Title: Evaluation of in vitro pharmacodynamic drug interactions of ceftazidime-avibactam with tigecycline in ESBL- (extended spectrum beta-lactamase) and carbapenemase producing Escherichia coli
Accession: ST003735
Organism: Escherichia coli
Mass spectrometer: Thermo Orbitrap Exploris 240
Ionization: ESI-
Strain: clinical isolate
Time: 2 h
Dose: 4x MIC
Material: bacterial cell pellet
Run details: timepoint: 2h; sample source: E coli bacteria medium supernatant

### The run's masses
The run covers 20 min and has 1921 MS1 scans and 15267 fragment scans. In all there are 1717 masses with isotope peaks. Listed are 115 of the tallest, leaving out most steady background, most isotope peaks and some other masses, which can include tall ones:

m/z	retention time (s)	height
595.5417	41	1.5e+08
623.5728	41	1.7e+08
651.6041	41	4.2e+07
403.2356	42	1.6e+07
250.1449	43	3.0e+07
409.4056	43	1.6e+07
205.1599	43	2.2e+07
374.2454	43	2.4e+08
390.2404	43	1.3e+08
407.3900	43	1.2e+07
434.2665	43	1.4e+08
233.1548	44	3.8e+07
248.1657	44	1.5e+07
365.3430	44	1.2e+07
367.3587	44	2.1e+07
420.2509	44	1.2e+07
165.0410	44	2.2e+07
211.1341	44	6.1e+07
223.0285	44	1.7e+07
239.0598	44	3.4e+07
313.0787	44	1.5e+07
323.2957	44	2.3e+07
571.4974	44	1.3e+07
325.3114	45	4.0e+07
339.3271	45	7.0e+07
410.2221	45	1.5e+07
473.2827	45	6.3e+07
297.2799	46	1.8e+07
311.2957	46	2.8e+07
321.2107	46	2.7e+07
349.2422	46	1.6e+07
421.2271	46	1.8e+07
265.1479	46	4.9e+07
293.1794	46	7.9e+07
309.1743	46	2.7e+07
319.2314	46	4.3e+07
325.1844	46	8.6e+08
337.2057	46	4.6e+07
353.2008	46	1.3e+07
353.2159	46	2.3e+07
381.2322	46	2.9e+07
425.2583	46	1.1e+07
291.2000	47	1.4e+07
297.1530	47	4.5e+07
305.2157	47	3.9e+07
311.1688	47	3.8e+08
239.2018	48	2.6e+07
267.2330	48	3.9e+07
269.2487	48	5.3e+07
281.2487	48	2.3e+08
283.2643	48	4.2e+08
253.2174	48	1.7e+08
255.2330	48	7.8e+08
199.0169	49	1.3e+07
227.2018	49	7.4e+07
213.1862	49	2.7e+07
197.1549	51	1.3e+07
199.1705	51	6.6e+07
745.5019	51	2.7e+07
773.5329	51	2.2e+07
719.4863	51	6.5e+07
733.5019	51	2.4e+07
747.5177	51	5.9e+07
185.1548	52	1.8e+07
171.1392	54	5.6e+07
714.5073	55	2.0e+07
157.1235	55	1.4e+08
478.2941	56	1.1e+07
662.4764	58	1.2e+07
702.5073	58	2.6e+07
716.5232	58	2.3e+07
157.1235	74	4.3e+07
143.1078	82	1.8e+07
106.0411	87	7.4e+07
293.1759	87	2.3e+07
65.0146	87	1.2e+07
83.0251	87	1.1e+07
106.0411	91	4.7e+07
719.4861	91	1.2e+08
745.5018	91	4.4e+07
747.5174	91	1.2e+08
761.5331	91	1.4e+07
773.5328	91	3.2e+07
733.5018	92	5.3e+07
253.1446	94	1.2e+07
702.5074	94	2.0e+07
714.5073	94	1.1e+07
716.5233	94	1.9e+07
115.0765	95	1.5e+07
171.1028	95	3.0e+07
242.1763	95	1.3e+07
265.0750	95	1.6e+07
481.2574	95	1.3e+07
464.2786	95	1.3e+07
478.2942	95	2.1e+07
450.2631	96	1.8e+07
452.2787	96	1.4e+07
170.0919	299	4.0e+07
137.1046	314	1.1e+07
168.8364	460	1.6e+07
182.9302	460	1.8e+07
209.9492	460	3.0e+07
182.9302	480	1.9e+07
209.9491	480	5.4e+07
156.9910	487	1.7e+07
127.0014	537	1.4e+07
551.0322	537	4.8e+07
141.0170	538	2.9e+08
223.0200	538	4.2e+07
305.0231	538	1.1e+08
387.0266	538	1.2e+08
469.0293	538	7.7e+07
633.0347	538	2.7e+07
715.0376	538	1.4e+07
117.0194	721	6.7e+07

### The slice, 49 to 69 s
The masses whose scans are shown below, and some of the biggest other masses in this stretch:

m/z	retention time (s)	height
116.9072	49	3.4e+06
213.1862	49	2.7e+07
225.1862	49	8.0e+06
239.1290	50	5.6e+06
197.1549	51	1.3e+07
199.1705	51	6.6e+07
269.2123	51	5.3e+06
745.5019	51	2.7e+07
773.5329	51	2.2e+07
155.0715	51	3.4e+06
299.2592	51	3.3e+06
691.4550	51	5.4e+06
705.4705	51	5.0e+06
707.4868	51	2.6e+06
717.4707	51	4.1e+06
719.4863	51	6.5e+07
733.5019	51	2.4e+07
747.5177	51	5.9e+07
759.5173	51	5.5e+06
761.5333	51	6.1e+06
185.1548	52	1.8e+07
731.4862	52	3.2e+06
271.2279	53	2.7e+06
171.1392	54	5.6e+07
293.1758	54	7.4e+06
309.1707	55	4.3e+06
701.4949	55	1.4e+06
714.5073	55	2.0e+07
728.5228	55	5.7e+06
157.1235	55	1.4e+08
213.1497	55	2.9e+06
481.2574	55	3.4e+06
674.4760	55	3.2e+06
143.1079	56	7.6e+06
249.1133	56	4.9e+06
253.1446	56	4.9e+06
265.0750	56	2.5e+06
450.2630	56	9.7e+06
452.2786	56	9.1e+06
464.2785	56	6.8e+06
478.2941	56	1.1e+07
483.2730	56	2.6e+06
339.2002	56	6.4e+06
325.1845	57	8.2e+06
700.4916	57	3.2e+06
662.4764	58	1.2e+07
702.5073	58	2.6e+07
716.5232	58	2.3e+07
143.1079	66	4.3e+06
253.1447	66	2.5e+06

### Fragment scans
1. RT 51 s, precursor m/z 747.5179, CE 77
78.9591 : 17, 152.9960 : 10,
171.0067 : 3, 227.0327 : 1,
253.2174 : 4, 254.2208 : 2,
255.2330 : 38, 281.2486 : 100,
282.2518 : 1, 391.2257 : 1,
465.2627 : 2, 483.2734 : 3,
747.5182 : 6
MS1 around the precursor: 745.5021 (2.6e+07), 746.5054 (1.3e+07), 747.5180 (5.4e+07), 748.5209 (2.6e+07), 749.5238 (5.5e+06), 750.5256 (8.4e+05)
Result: The fragments point to phosphatidylglycerol (or its isomer BMP): PG 16:0_18:1, C40H77O10P, [M-H]-. Double-bond positions are not determined.
Fragment ions:
78.9591 O3P-
152.9960 C3H6O5P-
253.2174 C16H29O2-
255.2330 C16H31O2-
281.2486 C18H33O2-
747.5182 C40H76O10P- (precursor)

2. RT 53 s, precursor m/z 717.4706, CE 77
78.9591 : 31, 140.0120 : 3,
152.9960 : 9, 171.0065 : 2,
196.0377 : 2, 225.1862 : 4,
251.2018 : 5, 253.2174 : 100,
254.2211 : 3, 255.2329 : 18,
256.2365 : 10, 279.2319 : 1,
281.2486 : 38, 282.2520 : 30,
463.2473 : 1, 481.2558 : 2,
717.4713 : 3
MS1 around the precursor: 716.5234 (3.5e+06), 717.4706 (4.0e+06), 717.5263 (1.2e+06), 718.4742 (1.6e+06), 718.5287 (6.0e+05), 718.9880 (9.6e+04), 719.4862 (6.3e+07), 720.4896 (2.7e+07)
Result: Lipid: PG 16:1_16:1 (C38H71O10P, [M-H]-).
Fragment ions:
78.9591 O3P-
152.9960 C3H6O5P-
251.2018 C16H27O2-
253.2174 C16H29O2-
255.2329 C16H31O2-
281.2486 C18H33O2-
717.4713 C38H70O10P- (precursor)

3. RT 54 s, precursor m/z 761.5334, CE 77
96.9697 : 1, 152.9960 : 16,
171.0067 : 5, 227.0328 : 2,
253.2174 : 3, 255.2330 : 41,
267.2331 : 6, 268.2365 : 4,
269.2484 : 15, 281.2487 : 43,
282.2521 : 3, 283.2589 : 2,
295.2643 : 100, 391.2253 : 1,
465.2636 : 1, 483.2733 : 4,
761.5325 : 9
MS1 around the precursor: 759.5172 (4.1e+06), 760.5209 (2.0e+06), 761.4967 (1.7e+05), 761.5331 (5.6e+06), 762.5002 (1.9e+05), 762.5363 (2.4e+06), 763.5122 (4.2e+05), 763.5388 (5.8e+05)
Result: [M-H]- of PG 35:1, C41H79O10P (rule-based lipid annotation).
Fragment ions:
152.9960 C3H6O5P-
171.0067 C3H8O6P-
255.2330 C16H31O2-
267.2331 C17H31O2-
269.2484 C17H33O2-
281.2487 C18H33O2-
295.2643 C19H35O2-
761.5325 C41H78O10P- (precursor)

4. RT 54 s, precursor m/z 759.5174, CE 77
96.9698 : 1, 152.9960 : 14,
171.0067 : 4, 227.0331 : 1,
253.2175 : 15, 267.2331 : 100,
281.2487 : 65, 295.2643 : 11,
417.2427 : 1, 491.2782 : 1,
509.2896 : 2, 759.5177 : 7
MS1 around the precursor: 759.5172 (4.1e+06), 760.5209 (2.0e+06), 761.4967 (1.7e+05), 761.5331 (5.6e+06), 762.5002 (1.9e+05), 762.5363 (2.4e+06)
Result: phosphatidylglycerol (or its isomer BMP); PG 17:1_18:1; C41H77O10P; [M-H]-.
Fragment ions:
152.9960 C3H6O5P-
171.0067 C3H8O6P-
253.2175 C16H29O2-
267.2331 C17H31O2-
281.2487 C18H33O2-
295.2643 C19H35O2-
759.5177 C41H76O10P- (precursor)

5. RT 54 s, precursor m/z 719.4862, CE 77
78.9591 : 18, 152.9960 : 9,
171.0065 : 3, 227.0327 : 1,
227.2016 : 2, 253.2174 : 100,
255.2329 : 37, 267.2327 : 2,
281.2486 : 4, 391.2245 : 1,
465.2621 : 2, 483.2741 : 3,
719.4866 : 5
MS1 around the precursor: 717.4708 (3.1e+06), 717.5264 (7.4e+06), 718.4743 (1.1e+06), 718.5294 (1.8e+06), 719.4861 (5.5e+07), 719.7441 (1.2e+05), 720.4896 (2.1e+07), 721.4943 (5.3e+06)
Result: phosphatidylglycerol (or its isomer BMP); PG 16:0_16:1; C38H73O10P; [M-H]-.
Fragment ions:
78.9591 O3P-
152.9960 C3H6O5P-
253.2174 C16H29O2-
255.2329 C16H31O2-
281.2486 C18H33O2-
719.4866 C38H72O10P- (precursor)

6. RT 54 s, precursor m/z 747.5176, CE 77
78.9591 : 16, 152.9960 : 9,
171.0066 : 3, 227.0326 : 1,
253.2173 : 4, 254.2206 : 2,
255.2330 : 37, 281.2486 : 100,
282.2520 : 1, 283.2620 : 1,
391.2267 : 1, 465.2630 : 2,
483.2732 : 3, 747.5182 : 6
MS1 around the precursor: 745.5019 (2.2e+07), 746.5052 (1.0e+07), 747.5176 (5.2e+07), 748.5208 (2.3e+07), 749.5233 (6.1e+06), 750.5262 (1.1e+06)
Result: Fragments are those of a phosphatidylglycerol (or its isomer BMP). Mass fits PG 16:0_18:1, C40H77O10P, as [M-H]-.
Fragment ions:
78.9591 O3P-
152.9960 C3H6O5P-
253.2173 C16H29O2-
255.2330 C16H31O2-
281.2486 C18H33O2-
747.5182 C40H76O10P- (precursor)

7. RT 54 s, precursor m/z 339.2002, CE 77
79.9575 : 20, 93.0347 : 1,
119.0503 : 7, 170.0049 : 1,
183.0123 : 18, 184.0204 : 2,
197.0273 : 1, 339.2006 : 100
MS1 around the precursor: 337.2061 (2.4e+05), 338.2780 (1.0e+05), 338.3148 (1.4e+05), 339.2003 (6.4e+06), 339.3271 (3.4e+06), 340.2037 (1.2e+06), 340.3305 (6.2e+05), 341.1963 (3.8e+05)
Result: Probably not a sample metabolite as such: calcium adduct ion, CaC13H35N2O3S-. Estimated probability 0.50.

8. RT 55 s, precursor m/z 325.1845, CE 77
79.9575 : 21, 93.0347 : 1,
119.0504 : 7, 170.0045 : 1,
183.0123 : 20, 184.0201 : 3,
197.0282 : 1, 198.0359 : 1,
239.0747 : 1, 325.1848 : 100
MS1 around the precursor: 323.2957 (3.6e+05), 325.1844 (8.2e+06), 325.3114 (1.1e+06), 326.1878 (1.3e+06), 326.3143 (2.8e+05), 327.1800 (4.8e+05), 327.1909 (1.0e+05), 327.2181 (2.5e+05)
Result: C18H29O3S-; most likely C18H30O3S as [M-H]-. No structure assigned. Estimated probability 0.99.
Chance of each structure for C18H30O3S [M-H]-:
4-dodecan-3-ylbenzenesulfonic acid, CCCCCCCCCC(CC)c1ccc(S(=O)(=O)O)cc1, p=0.14
2-dodecan-3-ylbenzenesulfonic acid, CCCCCCCCCC(CC)c1ccccc1S(=O)(=O)O, p=0.05
4-dodecan-2-ylbenzenesulfonic acid, CCCCCCCCCCC(C)c1ccc(S(=O)(=O)O)cc1, p=0.05
none of these, p=0.76
Fragment ions:
119.0504 C8H7O-
183.0123 C8H7O3S-
184.0201 C8H8O3S-•
197.0282 C9H9O3S-
325.1848 C18H29O3S- (precursor)

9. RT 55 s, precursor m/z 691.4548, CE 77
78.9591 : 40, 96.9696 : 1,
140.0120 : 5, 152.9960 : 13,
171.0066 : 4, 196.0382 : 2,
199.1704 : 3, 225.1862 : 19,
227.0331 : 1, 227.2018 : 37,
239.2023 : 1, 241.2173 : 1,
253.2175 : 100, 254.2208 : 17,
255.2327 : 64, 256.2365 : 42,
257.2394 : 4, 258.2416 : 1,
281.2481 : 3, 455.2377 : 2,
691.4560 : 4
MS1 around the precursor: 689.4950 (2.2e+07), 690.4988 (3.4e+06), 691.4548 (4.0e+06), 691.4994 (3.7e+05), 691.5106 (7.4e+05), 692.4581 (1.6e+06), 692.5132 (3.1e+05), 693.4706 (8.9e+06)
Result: [M-H]- of PG 30:1, C36H69O10P (rule-based lipid annotation).
Fragment ions:
78.9591 O3P-
152.9960 C3H6O5P-
171.0066 C3H8O6P-
225.1862 C14H25O2-
227.2018 C14H27O2-
253.2175 C16H29O2-
255.2327 C16H31O2-
691.4560 C36H68O10P- (precursor)

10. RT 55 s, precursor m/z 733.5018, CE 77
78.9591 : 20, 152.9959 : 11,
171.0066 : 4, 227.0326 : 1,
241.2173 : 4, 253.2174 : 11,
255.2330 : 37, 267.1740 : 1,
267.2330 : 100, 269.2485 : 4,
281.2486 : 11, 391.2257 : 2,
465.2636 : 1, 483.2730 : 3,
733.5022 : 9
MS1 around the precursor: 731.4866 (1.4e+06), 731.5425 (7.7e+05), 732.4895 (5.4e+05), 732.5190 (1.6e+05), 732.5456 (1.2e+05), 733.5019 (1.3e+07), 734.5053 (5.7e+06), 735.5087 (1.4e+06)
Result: The fragments point to phosphatidylglycerol (or its isomer BMP): PG 16:0_17:1, C39H75O10P, [M-H]-.
Fragment ions:
78.9591 O3P-
152.9959 C3H6O5P-
171.0066 C3H8O6P-
253.2174 C16H29O2-
255.2330 C16H31O2-
267.2330 C17H31O2-
269.2485 C17H33O2-
281.2486 C18H33O2-
733.5022 C39H74O10P- (precursor)

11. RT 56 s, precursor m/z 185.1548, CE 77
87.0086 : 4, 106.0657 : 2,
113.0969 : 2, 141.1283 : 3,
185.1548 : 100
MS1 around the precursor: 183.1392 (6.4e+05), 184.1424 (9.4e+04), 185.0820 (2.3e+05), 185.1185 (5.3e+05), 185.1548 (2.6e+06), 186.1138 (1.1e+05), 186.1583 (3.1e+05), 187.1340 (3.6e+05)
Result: C11H21O2-; most likely C11H22O2 as [M-H]-. No structure assigned.

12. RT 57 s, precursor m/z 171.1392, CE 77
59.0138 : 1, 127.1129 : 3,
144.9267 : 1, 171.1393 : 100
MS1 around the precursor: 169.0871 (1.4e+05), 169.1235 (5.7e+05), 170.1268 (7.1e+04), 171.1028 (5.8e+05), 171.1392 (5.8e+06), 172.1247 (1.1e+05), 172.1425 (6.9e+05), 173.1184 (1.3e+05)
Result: C10H19O2-; most likely C10H20O2 as [M-H]-. No structure assigned. Estimated probability 0.92.
Chance of each structure for C10H20O2 [M-H]-:
CCCCCC(CC)OC(C)=O, p=0.14
none of these, p=0.86
Fragment ions:
59.0138 C2H3O2-
127.1129 C8H15O-
171.1393 C10H19O2- (precursor)

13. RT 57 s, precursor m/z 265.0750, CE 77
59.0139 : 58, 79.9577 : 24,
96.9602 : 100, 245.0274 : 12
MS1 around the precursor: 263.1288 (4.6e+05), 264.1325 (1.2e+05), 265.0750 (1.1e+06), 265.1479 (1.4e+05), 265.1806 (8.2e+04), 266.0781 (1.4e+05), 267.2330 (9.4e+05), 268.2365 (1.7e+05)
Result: Best ion formula, uncertain: C10H17O6S-. Estimated probability 0.72.
Fragment ions:
59.0139 C2H3O2-
96.9602 HO4S-

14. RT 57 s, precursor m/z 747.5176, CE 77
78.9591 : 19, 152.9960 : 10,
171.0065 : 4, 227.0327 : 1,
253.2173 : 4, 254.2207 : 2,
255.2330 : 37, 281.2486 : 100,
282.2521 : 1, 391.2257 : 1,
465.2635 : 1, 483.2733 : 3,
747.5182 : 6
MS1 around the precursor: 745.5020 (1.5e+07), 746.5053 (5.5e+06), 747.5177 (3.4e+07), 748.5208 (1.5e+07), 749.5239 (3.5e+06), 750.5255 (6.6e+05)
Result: phosphatidylglycerol (or its isomer BMP); PG 16:0_18:1; C40H77O10P; [M-H]-.
Fragment ions:
78.9591 O3P-
152.9960 C3H6O5P-
255.2330 C16H31O2-
281.2486 C18H33O2-
747.5182 C40H76O10P- (precursor)

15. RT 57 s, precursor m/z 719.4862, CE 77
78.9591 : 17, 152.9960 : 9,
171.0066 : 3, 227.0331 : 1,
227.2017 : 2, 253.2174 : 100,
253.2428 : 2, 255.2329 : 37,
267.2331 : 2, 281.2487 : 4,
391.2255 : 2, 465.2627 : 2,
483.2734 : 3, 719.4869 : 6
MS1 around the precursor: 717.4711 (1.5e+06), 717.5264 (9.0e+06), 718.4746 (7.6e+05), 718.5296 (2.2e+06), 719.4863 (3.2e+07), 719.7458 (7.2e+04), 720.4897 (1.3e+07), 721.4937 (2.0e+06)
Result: Level 3: PG 16:0_16:1 | C38H73O10P | [M-H]-.
Fragment ions:
78.9591 O3P-
152.9960 C3H6O5P-
253.2174 C16H29O2-
255.2329 C16H31O2-
281.2487 C18H33O2-
719.4869 C38H72O10P- (precursor)

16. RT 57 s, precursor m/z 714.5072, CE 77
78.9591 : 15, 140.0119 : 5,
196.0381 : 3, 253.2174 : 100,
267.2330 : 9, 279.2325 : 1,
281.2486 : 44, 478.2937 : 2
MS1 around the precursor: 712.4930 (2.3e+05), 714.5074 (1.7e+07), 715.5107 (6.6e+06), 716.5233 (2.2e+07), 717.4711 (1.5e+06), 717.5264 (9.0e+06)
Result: Lipid: PE 16:1_18:1 (C39H74NO8P, [M-H]-). Double-bond positions are not determined.
Fragment ions:
78.9591 O3P-
140.0119 C2H7NO4P-
253.2174 C16H29O2-
267.2330 C17H31O2-
281.2486 C18H33O2-

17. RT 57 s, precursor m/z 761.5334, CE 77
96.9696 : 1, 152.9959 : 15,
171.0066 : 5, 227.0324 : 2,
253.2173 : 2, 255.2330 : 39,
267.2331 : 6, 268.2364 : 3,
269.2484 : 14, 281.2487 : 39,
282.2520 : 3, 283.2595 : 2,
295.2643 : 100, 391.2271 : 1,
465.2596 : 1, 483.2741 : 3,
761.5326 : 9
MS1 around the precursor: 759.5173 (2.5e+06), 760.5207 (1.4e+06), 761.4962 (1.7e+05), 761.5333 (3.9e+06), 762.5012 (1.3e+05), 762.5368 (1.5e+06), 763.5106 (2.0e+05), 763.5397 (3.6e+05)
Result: Lipid: PG 35:1 (C41H79O10P, [M-H]-).
Fragment ions:
152.9959 C3H6O5P-
171.0066 C3H8O6P-
255.2330 C16H31O2-
267.2331 C17H31O2-
269.2484 C17H33O2-
281.2487 C18H33O2-
295.2643 C19H35O2-
761.5326 C41H78O10P- (precursor)

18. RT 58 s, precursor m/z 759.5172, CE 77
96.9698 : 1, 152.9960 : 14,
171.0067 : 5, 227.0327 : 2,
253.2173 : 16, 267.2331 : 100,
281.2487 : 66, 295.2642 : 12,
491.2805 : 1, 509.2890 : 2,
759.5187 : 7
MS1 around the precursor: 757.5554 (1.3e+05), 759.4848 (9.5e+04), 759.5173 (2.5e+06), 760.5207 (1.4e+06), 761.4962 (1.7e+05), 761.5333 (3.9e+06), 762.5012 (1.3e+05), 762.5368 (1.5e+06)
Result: Level 3: PG 17:1_18:1 | C41H77O10P | [M-H]-.
Fragment ions:
152.9960 C3H6O5P-
171.0067 C3H8O6P-
253.2173 C16H29O2-
267.2331 C17H31O2-
281.2487 C18H33O2-
295.2642 C19H35O2-
759.5187 C41H76O10P- (precursor)

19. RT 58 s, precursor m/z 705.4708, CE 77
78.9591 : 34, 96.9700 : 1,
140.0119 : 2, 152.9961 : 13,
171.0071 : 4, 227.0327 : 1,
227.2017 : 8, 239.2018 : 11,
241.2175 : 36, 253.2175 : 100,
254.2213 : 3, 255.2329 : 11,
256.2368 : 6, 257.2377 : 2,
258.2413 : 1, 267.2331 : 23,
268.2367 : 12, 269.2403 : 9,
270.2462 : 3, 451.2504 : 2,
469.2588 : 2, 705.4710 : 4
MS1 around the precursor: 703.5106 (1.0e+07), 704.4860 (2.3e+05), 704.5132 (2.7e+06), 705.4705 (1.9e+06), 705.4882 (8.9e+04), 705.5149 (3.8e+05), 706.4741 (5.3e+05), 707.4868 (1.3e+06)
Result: phosphatidylglycerol (or its isomer BMP); PG 15:0_16:1; C37H71O10P; [M-H]-. Chain lengths come from the fragments; sn-positions and double-bond positions are open.
Fragment ions:
78.9591 O3P-
152.9961 C3H6O5P-
227.2017 C14H27O2-
239.2018 C15H27O2-
241.2175 C15H29O2-
253.2175 C16H29O2-
255.2329 C16H31O2-
267.2331 C17H31O2-
705.4710 C37H70O10P- (precursor)

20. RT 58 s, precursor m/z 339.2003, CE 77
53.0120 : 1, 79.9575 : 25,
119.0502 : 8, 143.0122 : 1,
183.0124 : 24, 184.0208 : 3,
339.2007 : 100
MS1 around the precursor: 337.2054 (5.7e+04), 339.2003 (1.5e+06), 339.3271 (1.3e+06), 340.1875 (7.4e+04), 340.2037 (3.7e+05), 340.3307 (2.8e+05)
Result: Probably not a sample metabolite as such: calcium adduct ion, CaC13H35N2O3S-. Estimated probability 0.50.

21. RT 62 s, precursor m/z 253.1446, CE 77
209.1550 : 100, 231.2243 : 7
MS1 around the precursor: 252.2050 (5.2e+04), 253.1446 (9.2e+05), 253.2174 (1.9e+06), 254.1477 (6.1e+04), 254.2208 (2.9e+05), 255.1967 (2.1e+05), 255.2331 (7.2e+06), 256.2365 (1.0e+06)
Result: C14H21O4-; most likely C14H22O4 as [M-H]-. No structure assigned. A better scan would help confirm this. Estimated probability 0.73. The spectrum may be mixed.
Chance of each structure for C14H22O4 [M-H]-:
C=C1C(=O)OC(CCCCCCCC)C1C(=O)O, p=0.32
none of these, p=0.68
Fragment ions:
209.1550 C13H21O2-

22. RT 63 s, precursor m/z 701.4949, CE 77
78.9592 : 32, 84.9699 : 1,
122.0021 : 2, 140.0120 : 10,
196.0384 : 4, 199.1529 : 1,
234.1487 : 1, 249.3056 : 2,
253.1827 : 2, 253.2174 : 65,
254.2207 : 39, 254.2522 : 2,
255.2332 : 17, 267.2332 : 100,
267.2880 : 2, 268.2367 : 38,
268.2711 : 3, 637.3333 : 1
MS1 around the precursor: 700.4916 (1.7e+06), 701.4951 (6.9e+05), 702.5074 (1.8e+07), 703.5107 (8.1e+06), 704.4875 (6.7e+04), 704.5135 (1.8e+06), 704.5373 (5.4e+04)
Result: Best ion formula, uncertain: C38H71NO8P-.

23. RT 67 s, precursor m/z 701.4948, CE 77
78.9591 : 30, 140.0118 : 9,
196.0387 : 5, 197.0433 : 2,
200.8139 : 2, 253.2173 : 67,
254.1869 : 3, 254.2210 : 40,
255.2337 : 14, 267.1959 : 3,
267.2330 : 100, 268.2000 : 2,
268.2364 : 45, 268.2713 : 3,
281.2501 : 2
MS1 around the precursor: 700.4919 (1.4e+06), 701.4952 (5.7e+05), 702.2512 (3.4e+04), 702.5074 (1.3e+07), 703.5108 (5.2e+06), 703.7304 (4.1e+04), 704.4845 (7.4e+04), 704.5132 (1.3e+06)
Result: Best ion formula, uncertain: C38H71NO8P-.

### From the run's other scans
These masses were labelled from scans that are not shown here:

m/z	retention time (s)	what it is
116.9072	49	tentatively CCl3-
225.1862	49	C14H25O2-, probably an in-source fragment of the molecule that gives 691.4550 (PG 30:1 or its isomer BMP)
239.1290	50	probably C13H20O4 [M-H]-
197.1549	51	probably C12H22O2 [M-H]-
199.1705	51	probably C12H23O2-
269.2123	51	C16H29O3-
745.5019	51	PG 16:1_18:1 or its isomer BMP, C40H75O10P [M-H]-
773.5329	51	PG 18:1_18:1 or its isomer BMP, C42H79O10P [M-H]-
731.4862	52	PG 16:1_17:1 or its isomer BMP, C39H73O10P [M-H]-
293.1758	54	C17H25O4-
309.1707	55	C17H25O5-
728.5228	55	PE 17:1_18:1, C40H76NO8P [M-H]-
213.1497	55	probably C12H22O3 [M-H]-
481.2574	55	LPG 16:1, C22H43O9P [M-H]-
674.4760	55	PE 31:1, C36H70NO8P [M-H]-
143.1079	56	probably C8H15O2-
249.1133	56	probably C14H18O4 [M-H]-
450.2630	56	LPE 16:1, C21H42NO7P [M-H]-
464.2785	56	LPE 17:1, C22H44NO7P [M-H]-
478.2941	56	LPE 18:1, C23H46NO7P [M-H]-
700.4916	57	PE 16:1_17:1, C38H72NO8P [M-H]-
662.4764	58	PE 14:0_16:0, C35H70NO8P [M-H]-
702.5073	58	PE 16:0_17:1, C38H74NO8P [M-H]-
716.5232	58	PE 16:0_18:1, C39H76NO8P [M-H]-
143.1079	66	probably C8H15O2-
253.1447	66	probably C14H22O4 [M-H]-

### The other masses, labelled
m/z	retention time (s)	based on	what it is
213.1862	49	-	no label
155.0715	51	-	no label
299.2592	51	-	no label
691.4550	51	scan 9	PG 30:1 or its isomer BMP, C36H69O10P [M-H]-
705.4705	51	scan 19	PG 15:0_16:1 or its isomer BMP, C37H71O10P [M-H]-
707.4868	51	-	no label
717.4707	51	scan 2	PG 16:1_16:1 or its isomer BMP, C38H71O10P [M-H]-
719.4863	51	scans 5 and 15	PG 16:0_16:1 or its isomer BMP, C38H73O10P [M-H]-
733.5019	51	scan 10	PG 16:0_17:1 or its isomer BMP, C39H75O10P [M-H]-
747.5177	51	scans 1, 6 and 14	PG 16:0_18:1 or its isomer BMP, C40H77O10P [M-H]-
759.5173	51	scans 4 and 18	PG 17:1_18:1 or its isomer BMP, C41H77O10P [M-H]-
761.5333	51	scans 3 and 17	PG 35:1 or its isomer BMP, C41H79O10P [M-H]-
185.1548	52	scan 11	probably C11H22O2 [M-H]-
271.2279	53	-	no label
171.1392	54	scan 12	probably C10H20O2 [M-H]-
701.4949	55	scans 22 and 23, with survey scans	probably an isotope peak of 700.4916
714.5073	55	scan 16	PE 16:1_18:1, C39H74NO8P [M-H]-
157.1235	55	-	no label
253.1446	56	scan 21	probably C14H22O4 [M-H]- (the spectrum may be mixed)
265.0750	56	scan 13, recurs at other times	tentatively C10H17O6S- (perhaps background, or a peak's tail)
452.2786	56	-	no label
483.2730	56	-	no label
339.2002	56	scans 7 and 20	probably a calcium adduct ion
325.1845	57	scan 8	probably C18H30O3S [M-H]-

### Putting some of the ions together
- At 51 s, 2 masses probably come from one molecule, PG 30:1 or its isomer BMP (C36H69O10P): 691.4550 [M-H]- and 225.1862 fragment.